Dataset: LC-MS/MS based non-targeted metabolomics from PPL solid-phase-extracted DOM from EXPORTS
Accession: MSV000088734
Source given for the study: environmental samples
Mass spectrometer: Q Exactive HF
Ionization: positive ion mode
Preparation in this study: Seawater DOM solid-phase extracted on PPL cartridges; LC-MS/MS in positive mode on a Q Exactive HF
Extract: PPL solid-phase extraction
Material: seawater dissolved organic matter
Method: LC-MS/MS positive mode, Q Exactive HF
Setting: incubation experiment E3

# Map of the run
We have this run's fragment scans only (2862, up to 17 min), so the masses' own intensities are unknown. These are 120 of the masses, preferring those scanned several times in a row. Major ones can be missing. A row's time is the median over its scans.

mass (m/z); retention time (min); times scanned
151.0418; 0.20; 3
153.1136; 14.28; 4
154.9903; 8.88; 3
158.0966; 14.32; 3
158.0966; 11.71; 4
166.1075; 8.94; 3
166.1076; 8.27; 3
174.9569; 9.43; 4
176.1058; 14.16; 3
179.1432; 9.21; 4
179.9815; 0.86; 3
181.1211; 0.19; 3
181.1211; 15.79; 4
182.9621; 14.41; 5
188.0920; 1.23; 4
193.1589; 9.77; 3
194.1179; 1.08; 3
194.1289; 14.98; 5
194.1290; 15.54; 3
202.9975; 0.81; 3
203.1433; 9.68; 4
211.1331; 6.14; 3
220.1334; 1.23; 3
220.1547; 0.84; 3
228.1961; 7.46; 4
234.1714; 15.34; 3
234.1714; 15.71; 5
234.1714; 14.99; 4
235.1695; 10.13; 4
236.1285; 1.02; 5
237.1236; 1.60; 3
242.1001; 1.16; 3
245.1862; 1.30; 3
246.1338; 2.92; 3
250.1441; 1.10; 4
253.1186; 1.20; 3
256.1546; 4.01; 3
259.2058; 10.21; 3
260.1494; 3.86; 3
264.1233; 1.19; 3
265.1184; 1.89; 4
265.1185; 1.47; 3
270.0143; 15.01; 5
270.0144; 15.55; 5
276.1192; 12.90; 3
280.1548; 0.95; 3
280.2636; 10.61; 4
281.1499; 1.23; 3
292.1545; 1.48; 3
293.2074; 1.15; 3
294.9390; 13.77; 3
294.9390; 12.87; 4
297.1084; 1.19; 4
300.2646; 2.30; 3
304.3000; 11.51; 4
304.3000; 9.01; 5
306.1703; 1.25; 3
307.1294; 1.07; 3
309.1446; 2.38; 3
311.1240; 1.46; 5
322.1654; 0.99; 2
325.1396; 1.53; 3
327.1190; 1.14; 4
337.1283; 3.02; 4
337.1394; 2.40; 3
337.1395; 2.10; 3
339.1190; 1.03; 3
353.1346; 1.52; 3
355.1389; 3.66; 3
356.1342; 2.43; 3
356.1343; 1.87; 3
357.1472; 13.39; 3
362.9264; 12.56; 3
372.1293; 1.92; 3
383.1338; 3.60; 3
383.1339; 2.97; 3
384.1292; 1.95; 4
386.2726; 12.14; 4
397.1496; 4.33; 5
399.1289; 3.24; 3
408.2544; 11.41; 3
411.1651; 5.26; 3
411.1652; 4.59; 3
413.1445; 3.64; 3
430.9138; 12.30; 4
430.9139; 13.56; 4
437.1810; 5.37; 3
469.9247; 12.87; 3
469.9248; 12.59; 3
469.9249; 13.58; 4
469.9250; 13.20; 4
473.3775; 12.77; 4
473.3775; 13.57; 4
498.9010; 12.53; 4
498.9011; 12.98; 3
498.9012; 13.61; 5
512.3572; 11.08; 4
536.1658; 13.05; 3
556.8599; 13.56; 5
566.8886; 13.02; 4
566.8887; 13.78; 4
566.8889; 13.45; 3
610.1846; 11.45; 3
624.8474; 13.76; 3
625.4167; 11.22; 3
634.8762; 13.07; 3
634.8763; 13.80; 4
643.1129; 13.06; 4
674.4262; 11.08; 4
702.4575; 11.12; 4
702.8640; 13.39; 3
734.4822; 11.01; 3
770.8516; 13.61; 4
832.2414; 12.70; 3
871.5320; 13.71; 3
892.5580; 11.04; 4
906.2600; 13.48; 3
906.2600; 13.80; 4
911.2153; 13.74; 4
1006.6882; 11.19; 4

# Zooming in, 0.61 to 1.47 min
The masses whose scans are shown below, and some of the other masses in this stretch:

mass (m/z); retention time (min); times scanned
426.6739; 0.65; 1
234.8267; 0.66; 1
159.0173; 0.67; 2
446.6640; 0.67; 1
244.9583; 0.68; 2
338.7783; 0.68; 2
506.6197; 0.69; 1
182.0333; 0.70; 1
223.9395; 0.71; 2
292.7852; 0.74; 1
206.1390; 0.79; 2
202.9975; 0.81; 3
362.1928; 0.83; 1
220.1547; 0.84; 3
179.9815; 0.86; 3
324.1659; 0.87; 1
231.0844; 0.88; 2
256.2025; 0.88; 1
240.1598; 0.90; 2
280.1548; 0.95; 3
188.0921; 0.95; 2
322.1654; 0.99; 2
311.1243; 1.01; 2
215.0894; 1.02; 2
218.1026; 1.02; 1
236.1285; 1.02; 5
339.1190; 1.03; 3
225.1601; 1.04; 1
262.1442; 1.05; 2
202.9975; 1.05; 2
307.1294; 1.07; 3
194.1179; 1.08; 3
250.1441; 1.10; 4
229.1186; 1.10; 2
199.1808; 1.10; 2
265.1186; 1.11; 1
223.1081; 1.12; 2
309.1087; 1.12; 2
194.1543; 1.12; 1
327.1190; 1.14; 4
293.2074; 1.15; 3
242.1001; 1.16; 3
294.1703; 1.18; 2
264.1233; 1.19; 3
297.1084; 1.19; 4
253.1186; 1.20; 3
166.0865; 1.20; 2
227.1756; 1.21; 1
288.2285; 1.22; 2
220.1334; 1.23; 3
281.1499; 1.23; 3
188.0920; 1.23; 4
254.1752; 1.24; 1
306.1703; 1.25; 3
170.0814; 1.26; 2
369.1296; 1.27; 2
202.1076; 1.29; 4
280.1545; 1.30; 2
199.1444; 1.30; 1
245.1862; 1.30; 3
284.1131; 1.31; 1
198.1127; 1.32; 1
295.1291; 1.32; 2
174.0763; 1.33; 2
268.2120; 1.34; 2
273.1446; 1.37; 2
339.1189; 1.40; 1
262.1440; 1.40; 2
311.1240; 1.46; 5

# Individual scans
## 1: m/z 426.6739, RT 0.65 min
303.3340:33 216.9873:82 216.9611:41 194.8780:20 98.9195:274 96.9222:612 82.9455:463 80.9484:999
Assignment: Reads as inorganic or metal-containing ion.

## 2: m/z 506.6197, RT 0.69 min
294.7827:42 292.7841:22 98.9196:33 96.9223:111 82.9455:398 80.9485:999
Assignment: Reads as inorganic or metal-containing ion.

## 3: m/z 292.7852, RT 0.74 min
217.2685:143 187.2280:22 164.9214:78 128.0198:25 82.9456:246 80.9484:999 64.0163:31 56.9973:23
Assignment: Reads as inorganic or metal-containing ion.

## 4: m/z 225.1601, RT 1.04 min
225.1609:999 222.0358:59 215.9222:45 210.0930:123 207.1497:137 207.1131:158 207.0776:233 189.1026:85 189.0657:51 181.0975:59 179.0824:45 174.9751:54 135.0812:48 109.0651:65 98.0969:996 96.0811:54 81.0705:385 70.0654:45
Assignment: Tentative composition C12H21N2O2+.
Assigned peaks:
- 70.0654 C4H8N+
- 81.0705 C6H9+
- 96.0811 C6H10N+
- 98.0969 C6H12N+
- 109.0651 C7H9O+
- 135.0812 C9H11O+
- 181.0975 C9H13N2O2+
- 207.1497 C12H19N2O+
- 225.1609 C12H21N2O2+ (precursor)

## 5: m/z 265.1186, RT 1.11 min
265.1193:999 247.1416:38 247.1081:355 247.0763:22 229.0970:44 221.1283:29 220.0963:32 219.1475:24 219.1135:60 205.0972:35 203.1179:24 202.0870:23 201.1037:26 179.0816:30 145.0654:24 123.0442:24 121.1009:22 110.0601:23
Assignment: The ion is C13H17N2O4+.
Assigned peaks:
- 110.0601 C6H8NO+
- 121.1009 C9H13+
- 123.0442 C7H7O2+
- 145.0654 C10H9O+
- 179.0816 C9H11N2O2+
- 201.1037 C12H13N2O+
- 202.0870 C12H12NO2+
- 203.1179 C12H15N2O+
- 205.0972 C11H13N2O2+
- 219.1135 C12H15N2O2+
- 247.1081 C13H15N2O3+
- 265.1193 C13H17N2O4+ (precursor)

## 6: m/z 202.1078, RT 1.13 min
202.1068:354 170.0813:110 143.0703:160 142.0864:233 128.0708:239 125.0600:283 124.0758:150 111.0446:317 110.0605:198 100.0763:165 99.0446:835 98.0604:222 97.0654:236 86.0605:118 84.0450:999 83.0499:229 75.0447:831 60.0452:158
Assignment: The ion is C9H16NO4+.
Assigned peaks:
- 60.0452 C2H6NO+
- 75.0447 C3H7O2+
- 83.0499 C5H7O+
- 84.0450 C4H6NO+
- 86.0605 C4H8NO+
- 97.0654 C6H9O+
- 98.0604 C5H8NO+
- 99.0446 C5H7O2+
- 100.0763 C5H10NO+
- 110.0605 C6H8NO+
- 111.0446 C6H7O2+
- 124.0758 C7H10NO+
- 125.0600 C7H9O2+
- 128.0708 C6H10NO2+
- 142.0864 C7H12NO2+
- 143.0703 C7H11O3+
- 170.0813 C8H12NO3+
- 202.1068 C9H16NO4+ (precursor)

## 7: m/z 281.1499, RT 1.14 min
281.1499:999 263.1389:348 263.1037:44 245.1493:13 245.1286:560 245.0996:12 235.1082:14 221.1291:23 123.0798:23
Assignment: The ion is C14H21N2O4+.
Assigned peaks:
- 221.1291 C12H17N2O2+
- 245.1286 C14H17N2O2+
- 281.1499 C14H21N2O4+ (precursor)
Structure candidates for C14H20N2O4 [M+H]+, most likely first:
- 16% NCCCC(NC(Cc1ccccc1)C(=O)O)C(=O)O
- 9% 2,5-bis(propylamino)terephthalic acid, CCCNc1cc(C(=O)O)c(NCCC)cc1C(=O)O
- 75% none of these

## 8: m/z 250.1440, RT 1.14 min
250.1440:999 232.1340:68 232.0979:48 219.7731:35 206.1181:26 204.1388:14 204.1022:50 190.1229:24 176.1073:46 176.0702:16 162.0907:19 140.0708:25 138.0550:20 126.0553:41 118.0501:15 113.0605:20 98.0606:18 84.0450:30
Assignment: The ion is C14H20NO3+.
Assigned peaks:
- 84.0450 C4H6NO+
- 98.0606 C5H8NO+
- 113.0605 C6H9O2+
- 118.0501 C4H8NO3+
- 126.0553 C6H8NO2+
- 138.0550 C7H8NO2+
- 140.0708 C7H10NO2+
- 176.1073 C11H14NO+
- 190.1229 C12H16NO+
- 204.1022 C12H14NO2+
- 204.1388 C13H18NO+
- 206.1181 C12H16NO2+
- 232.1340 C14H18NO2+
- 250.1440 C14H20NO3+ (precursor)

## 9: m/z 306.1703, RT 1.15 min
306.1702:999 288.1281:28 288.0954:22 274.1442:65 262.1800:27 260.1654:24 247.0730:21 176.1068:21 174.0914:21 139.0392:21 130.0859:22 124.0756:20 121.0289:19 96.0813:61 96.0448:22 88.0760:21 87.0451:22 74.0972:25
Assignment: The ion is C17H24NO4+.
Assigned peaks:
- 74.0972 C4H12N+
- 87.0451 C4H7O2+
- 88.0760 C4H10NO+
- 96.0448 C5H6NO+
- 96.0813 C6H10N+
- 121.0289 C7H5O2+
- 124.0756 C7H10NO+
- 130.0859 C6H12NO2+
- 139.0392 C7H7O3+
- 174.0914 C11H12NO+
- 176.1068 C11H14NO+
- 260.1654 C16H22NO2+
- 274.1442 C16H20NO3+
- 306.1702 C17H24NO4+ (precursor)

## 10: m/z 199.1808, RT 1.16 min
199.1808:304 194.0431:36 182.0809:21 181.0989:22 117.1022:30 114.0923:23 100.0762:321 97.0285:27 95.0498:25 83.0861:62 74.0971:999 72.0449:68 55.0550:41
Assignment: Likely formula C11H22N2O ([M+H]+, ion C11H23N2O+). Class: Organic carbonic acids and derivatives.
Assigned peaks:
- 55.0550 C4H7+
- 72.0449 C3H6NO+
- 74.0971 C4H12N+
- 83.0861 C6H11+
- 100.0762 C5H10NO+
- 199.1808 C11H23N2O+ (precursor)
Structure candidates for C11H22N2O [M+H]+, most likely first:
- 20% 3-cyclohexyl-1,1-diethylurea, CCN(CC)C(=O)NC1CCCCC1
- 80% none of these

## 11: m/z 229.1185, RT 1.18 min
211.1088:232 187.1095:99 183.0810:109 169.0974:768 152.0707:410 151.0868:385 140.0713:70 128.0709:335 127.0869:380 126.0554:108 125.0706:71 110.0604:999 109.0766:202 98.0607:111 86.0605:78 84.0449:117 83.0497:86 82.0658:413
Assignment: The ion is C10H17N2O4+.
Assigned peaks:
- 82.0658 C5H8N+
- 83.0497 C5H7O+
- 84.0449 C4H6NO+
- 86.0605 C4H8NO+
- 98.0607 C5H8NO+
- 109.0766 C6H9N2+
- 110.0604 C6H8NO+
- 125.0706 C6H9N2O+
- 126.0554 C6H8NO2+
- 127.0869 C6H11N2O+
- 128.0709 C6H10NO2+
- 140.0713 C7H10NO2+
- 151.0868 C8H11N2O+
- 152.0707 C8H10NO2+
- 169.0974 C8H13N2O2+
- 211.1088 C10H15N2O3+
Structure candidates for C10H18N2O5 [M+H-H2O]+, most likely first:
- 5% CC(=O)NC1C(O)OC(C)C(O)C1NC(C)=O
- 5% 2,4-diacetamido-2,4,6-trideoxy-altrose, CC(=O)NC1C(C)OC(O)C(NC(C)=O)C1O
- 90% none of these

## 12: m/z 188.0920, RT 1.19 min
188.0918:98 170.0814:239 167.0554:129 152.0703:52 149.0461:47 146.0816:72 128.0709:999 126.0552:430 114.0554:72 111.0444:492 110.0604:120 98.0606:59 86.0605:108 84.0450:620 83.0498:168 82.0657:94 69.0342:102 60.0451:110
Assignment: The ion is C8H14NO4+. Class: Organooxygen compounds. May be an in-source fragment.
Assigned peaks:
- 60.0451 C2H6NO+
- 69.0342 C4H5O+
- 82.0657 C5H8N+
- 83.0498 C5H7O+
- 84.0450 C4H6NO+
- 86.0605 C4H8NO+
- 98.0606 C5H8NO+
- 110.0604 C6H8NO+
- 111.0444 C6H7O2+
- 114.0554 C5H8NO2+
- 126.0552 C6H8NO2+
- 128.0709 C6H10NO2+
- 146.0816 C6H12NO3+
- 152.0703 C8H10NO2+
- 170.0814 C8H12NO3+
- 188.0918 C8H14NO4+ (precursor)

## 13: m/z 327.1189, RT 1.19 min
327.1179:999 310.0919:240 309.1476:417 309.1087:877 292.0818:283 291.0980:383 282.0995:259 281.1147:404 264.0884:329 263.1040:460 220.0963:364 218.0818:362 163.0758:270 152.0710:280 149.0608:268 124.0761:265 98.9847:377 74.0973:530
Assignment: The ion is C14H19N2O7+. Class: Carboxylic acids and derivatives.
Assigned peaks:
- 74.0973 C4H12N+
- 124.0761 C7H10NO+
- 149.0608 C9H9O2+
- 152.0710 C8H10NO2+
- 163.0758 C10H11O2+
- 218.0818 C12H12NO3+
- 263.1040 C13H15N2O4+
- 264.0884 C13H14NO5+
- 281.1147 C13H17N2O5+
- 291.0980 C14H15N2O5+
- 292.0818 C14H14NO6+
- 309.1087 C14H17N2O6+
- 327.1179 C14H19N2O7+ (precursor)

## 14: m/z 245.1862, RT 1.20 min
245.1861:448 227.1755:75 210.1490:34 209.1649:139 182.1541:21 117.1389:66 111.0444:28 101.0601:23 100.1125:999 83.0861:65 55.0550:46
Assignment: Likely formula C12H24N2O3 ([M+H]+, ion C12H25N2O3+).
Assigned peaks:
- 55.0550 C4H7+
- 83.0861 C6H11+
- 100.1125 C6H14N+
- 117.1389 C6H17N2+
- 209.1649 C12H21N2O+
- 227.1755 C12H23N2O2+
- 245.1861 C12H25N2O3+ (precursor)
Structure candidates for C12H24N2O3 [M+H]+, most likely first:
- 22% 6-(6-aminohexylamino)-6-oxohexanoic acid, NCCCCCCNC(=O)CCCCC(=O)O (in silico)
- 78% none of these

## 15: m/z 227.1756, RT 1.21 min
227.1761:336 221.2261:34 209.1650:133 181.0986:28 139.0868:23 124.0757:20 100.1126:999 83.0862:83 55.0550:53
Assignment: The ion is C12H23N2O2+.
Assigned peaks:
- 55.0550 C4H7+
- 83.0862 C6H11+
- 100.1126 C6H14N+
- 209.1650 C12H21N2O+
- 227.1761 C12H23N2O2+ (precursor)

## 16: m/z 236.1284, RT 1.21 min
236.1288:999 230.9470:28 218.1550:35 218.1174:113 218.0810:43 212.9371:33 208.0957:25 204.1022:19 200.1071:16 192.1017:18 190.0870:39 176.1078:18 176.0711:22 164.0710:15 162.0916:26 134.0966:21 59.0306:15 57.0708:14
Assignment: The ion is C13H18NO3+.
Assigned peaks:
- 57.0708 C4H9+
- 134.0966 C9H12N+
- 162.0916 C10H12NO+
- 164.0710 C9H10NO2+
- 176.0711 C10H10NO2+
- 176.1078 C11H14NO+
- 190.0870 C11H12NO2+
- 192.1017 C11H14NO2+
- 200.1071 C13H14NO+
- 204.1022 C12H14NO2+
- 218.1174 C13H16NO2+
- 236.1288 C13H18NO3+ (precursor)

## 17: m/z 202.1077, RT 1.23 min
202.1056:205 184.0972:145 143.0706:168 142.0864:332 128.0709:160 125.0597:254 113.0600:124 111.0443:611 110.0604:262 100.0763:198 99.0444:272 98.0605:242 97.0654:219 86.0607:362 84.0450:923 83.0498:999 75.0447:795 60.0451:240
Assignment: The ion is C9H16NO4+.
Assigned peaks:
- 60.0451 C2H6NO+
- 75.0447 C3H7O2+
- 83.0498 C5H7O+
- 84.0450 C4H6NO+
- 86.0607 C4H8NO+
- 97.0654 C6H9O+
- 98.0605 C5H8NO+
- 99.0444 C5H7O2+
- 100.0763 C5H10NO+
- 110.0604 C6H8NO+
- 111.0443 C6H7O2+
- 113.0600 C6H9O2+
- 125.0597 C7H9O2+
- 128.0709 C6H10NO2+
- 142.0864 C7H12NO2+
- 143.0706 C7H11O3+
- 184.0972 C9H14NO3+

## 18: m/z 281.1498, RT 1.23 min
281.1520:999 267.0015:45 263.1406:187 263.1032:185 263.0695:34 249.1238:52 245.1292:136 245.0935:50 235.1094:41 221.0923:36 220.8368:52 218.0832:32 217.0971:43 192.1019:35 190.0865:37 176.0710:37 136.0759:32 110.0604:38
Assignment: The ion is C14H21N2O4+.
Assigned peaks:
- 110.0604 C6H8NO+
- 136.0759 C8H10NO+
- 176.0710 C10H10NO2+
- 190.0865 C11H12NO2+
- 192.1019 C11H14NO2+
- 217.0971 C12H13N2O2+
- 221.0923 C11H13N2O3+
- 235.1094 C12H15N2O3+
- 245.1292 C14H17N2O2+
- 249.1238 C13H17N2O3+
- 263.1406 C14H19N2O3+
- 281.1520 C14H21N2O4+ (precursor)

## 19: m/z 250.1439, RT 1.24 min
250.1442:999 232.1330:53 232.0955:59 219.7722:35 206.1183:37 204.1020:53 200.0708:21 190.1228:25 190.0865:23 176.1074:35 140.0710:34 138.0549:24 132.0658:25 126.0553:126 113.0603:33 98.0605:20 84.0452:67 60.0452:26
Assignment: The ion is C14H20NO3+.
Assigned peaks:
- 60.0452 C2H6NO+
- 84.0452 C4H6NO+
- 98.0605 C5H8NO+
- 113.0603 C6H9O2+
- 126.0553 C6H8NO2+
- 132.0658 C5H10NO3+
- 138.0549 C7H8NO2+
- 140.0710 C7H10NO2+
- 176.1074 C11H14NO+
- 190.0865 C11H12NO2+
- 190.1228 C12H16NO+
- 204.1020 C12H14NO2+
- 206.1183 C12H16NO2+
- 250.1442 C14H20NO3+ (precursor)

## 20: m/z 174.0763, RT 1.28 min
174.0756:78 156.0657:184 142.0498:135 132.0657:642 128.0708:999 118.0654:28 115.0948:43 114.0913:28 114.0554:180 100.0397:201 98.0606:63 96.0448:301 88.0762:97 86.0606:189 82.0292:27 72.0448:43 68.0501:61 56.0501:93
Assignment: Likely formula C7H11NO4 ([M+H]+, ion C7H12NO4+).
Assigned peaks:
- 56.0501 C3H6N+
- 68.0501 C4H6N+
- 72.0448 C3H6NO+
- 86.0606 C4H8NO+
- 88.0762 C4H10NO+
- 96.0448 C5H6NO+
- 98.0606 C5H8NO+
- 100.0397 C4H6NO2+
- 114.0554 C5H8NO2+
- 128.0708 C6H10NO2+
- 132.0657 C5H10NO3+
- 142.0498 C6H8NO3+
- 156.0657 C7H10NO3+
- 174.0756 C7H12NO4+ (precursor)

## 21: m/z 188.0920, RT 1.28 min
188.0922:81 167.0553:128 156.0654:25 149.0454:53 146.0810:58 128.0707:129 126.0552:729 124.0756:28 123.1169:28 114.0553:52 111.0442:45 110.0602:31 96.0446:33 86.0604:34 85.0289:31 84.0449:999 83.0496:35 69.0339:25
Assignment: The ion is C8H14NO4+.
Assigned peaks:
- 84.0449 C4H6NO+
- 111.0442 C6H7O2+
- 114.0553 C5H8NO2+
- 126.0552 C6H8NO2+
- 128.0707 C6H10NO2+
- 146.0810 C6H12NO3+
- 188.0922 C8H14NO4+ (precursor)
Structure candidates for C8H15NO5 [M+H-H2O]+, most likely first:
- 34% 2-(Acetylamino)-2,6-Dideoxy-Alpha-Galactopyranose, CC(=O)NC1C(O)OC(C)C(O)C1O
- 4% 3-acetamido-3,6-dideoxy-glucose, CC(=O)NC1C(O)C(C)OC(O)C1O
- 62% none of these

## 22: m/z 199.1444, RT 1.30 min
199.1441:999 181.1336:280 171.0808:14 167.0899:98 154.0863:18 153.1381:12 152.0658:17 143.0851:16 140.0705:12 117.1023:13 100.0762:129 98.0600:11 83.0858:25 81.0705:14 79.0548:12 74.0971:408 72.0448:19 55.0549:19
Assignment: Tentative composition C10H19N2O2+.
Assigned peaks:
- 55.0549 C4H7+
- 72.0448 C3H6NO+
- 74.0971 C4H12N+
- 83.0858 C6H11+
- 100.0762 C5H10NO+
- 154.0863 C8H12NO2+
- 181.1336 C10H17N2O+
- 199.1441 C10H19N2O2+ (precursor)

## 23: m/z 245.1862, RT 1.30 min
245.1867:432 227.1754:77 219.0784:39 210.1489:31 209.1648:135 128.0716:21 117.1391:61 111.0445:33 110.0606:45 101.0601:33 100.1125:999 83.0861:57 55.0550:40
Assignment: Likely formula C12H24N2O3 ([M+H]+, ion C12H25N2O3+).
Assigned peaks:
- 55.0550 C4H7+
- 83.0861 C6H11+
- 100.1125 C6H14N+
- 110.0606 C6H8NO+
- 117.1391 C6H17N2+
- 209.1648 C12H21N2O+
- 227.1754 C12H23N2O2+
- 245.1867 C12H25N2O3+ (precursor)
Structure candidates for C12H24N2O3 [M+H]+, most likely first:
- 22% 6-(6-aminohexylamino)-6-oxohexanoic acid, NCCCCCCNC(=O)CCCCC(=O)O (in silico)
- 78% none of these

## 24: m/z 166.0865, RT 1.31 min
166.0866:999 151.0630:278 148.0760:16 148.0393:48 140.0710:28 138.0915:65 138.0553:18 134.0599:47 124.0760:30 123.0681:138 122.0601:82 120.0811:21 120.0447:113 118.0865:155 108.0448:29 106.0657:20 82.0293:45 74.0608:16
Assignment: The ion is C9H12NO2+.
Assigned peaks:
- 74.0608 C3H8NO+
- 82.0293 C4H4NO+
- 106.0657 C7H8N+
- 108.0448 C6H6NO+
- 120.0447 C7H6NO+
- 120.0811 C8H10N+
- 122.0601 C7H8NO+
- 123.0681 C7H9NO+•
- 124.0760 C7H10NO+
- 134.0599 C8H8NO+
- 138.0553 C7H8NO2+
- 138.0915 C8H12NO+
- 140.0710 C7H10NO2+
- 148.0760 C9H10NO+
- 151.0630 C8H9NO2+•
- 166.0866 C9H12NO2+ (precursor)

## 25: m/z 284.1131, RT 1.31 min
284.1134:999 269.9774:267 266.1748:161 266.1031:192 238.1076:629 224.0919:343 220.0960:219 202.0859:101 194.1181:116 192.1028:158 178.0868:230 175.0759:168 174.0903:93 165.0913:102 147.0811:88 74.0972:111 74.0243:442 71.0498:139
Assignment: Likely formula C13H17NO6 ([M+H]+, ion C13H18NO6+). Class: Carboxylic acids and derivatives.
Assigned peaks:
- 71.0498 C4H7O+
- 74.0243 C2H4NO2+
- 74.0972 C4H12N+
- 147.0811 C10H11O+
- 165.0913 C10H13O2+
- 175.0759 C11H11O2+
- 178.0868 C10H12NO2+
- 192.1028 C11H14NO2+
- 194.1181 C11H16NO2+
- 224.0919 C11H14NO4+
- 238.1076 C12H16NO4+
- 266.1031 C13H16NO5+
- 284.1134 C13H18NO6+ (precursor)
Structure candidates for C13H17NO6 [M+H]+, most likely first:
- 10% CC1(C)CC(=O)C(C=NC(CC(=O)O)C(=O)O)C(=O)C1
- 9% CC(=CC=CC(=O)O)C1CNC(C(=O)O)C1CC(=O)O (in silico)
- 81% none of these

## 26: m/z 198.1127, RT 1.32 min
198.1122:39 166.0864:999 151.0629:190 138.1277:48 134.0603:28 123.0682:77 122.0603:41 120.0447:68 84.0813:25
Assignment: Likely formula C10H15NO3 ([M+H]+, ion C10H16NO3+).
Assigned peaks:
- 120.0447 C7H6NO+
- 122.0603 C7H8NO+
- 151.0629 C8H9NO2+•
- 166.0864 C9H12NO2+
- 198.1122 C10H16NO3+ (precursor)

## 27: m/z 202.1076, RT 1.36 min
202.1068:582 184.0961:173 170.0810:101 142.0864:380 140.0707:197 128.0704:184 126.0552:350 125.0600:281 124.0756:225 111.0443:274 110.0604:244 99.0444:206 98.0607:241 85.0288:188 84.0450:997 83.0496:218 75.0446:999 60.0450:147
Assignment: The ion is C9H16NO4+.
Assigned peaks:
- 60.0450 C2H6NO+
- 75.0446 C3H7O2+
- 83.0496 C5H7O+
- 84.0450 C4H6NO+
- 85.0288 C4H5O2+
- 98.0607 C5H8NO+
- 99.0444 C5H7O2+
- 110.0604 C6H8NO+
- 111.0443 C6H7O2+
- 124.0756 C7H10NO+
- 125.0600 C7H9O2+
- 126.0552 C6H8NO2+
- 128.0704 C6H10NO2+
- 140.0707 C7H10NO2+
- 142.0864 C7H12NO2+
- 170.0810 C8H12NO3+
- 202.1068 C9H16NO4+ (precursor)

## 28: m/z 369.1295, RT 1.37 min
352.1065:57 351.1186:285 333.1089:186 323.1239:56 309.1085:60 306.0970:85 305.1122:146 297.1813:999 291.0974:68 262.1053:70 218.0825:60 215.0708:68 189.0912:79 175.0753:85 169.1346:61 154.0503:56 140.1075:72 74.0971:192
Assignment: Neutral losses: 2 H2O to 333.1089. Low-mass fragments fit 169.1346 C9H17N2O+, 154.0503 C7H8NO3+, 140.1075 C8H14NO+, 74.0971 C4H12N+.

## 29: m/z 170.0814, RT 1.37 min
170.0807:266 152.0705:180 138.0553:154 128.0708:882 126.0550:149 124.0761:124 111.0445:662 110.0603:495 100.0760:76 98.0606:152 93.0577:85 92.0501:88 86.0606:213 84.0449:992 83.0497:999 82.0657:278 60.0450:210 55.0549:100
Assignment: The ion is C8H12NO3+.
Assigned peaks:
- 55.0549 C4H7+
- 60.0450 C2H6NO+
- 82.0657 C5H8N+
- 83.0497 C5H7O+
- 84.0449 C4H6NO+
- 86.0606 C4H8NO+
- 92.0501 C6H6N+
- 98.0606 C5H8NO+
- 100.0760 C5H10NO+
- 110.0603 C6H8NO+
- 111.0445 C6H7O2+
- 124.0761 C7H10NO+
- 126.0550 C6H8NO2+
- 128.0708 C6H10NO2+
- 138.0553 C7H8NO2+
- 152.0705 C8H10NO2+
- 170.0807 C8H12NO3+ (precursor)

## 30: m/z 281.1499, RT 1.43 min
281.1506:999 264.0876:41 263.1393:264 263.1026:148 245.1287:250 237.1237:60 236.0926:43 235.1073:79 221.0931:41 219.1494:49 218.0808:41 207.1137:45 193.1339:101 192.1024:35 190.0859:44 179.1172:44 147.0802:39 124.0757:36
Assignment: The ion is C14H21N2O4+.
Assigned peaks:
- 124.0757 C7H10NO+
- 147.0802 C10H11O+
- 192.1024 C11H14NO2+
- 193.1339 C11H17N2O+
- 207.1137 C11H15N2O2+
- 219.1494 C13H19N2O+
- 221.0931 C11H13N2O3+
- 236.0926 C12H14NO4+
- 237.1237 C12H17N2O3+
- 245.1287 C14H17N2O2+
- 263.1393 C14H19N2O3+
- 281.1506 C14H21N2O4+ (precursor)

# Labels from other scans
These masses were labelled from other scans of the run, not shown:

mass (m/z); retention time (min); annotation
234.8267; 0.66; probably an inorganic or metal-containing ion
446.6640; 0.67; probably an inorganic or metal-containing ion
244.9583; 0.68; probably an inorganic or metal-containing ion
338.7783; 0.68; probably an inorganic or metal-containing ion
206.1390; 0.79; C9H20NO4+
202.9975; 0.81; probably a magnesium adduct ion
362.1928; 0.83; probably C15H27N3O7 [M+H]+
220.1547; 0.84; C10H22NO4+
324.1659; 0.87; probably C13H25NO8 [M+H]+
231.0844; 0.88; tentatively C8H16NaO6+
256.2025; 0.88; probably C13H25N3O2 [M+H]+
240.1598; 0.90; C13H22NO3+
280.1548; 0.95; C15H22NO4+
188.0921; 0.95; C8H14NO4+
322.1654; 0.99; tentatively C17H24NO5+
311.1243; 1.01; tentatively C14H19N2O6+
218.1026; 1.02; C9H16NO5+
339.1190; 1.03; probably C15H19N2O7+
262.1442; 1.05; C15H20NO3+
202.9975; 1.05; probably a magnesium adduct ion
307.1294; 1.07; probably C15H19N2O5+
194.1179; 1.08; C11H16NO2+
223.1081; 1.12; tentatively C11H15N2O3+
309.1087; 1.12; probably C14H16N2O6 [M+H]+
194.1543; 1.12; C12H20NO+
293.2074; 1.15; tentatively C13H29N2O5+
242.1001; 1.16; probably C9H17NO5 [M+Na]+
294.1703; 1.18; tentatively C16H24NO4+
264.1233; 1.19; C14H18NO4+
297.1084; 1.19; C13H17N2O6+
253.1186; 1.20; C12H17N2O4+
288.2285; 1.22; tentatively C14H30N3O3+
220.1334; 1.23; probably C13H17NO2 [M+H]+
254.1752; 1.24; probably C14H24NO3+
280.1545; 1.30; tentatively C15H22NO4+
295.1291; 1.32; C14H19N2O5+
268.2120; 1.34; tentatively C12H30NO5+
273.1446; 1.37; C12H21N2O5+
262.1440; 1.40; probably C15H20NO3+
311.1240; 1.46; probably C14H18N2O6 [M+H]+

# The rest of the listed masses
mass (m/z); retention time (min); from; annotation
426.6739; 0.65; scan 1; probably an inorganic or metal-containing ion
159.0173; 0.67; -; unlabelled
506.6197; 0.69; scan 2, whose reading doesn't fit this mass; unlabelled
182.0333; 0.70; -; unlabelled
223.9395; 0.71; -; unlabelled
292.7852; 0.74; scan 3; probably an inorganic or metal-containing ion
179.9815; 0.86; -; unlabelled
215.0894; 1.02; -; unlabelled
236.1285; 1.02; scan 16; C13H18NO3+
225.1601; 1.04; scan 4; tentatively C12H21N2O2+
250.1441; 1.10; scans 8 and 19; C14H20NO3+
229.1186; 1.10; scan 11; C10H17N2O4+
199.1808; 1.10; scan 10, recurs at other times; probably C11H22N2O [M+H]+ (perhaps background, or a peak's tail)
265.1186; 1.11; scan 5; C13H17N2O4+
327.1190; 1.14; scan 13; C14H19N2O7+
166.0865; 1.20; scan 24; C9H12NO2+
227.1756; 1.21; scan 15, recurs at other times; C12H23N2O2+ (perhaps background, or a peak's tail)
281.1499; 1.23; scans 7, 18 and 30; C14H21N2O4+
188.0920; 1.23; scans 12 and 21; C8H14NO4+
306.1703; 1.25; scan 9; C17H24NO4+
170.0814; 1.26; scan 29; C8H12NO3+
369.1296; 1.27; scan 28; unlabelled
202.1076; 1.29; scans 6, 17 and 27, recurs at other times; C9H16NO4+ (perhaps background, or a peak's tail)
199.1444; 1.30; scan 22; tentatively C10H19N2O2+
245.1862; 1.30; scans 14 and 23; probably C12H24N2O3 [M+H]+
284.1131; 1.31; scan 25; probably C13H17NO6 [M+H]+
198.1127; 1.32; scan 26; probably C10H15NO3 [M+H]+
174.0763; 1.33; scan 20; probably C7H11NO4 [M+H]+
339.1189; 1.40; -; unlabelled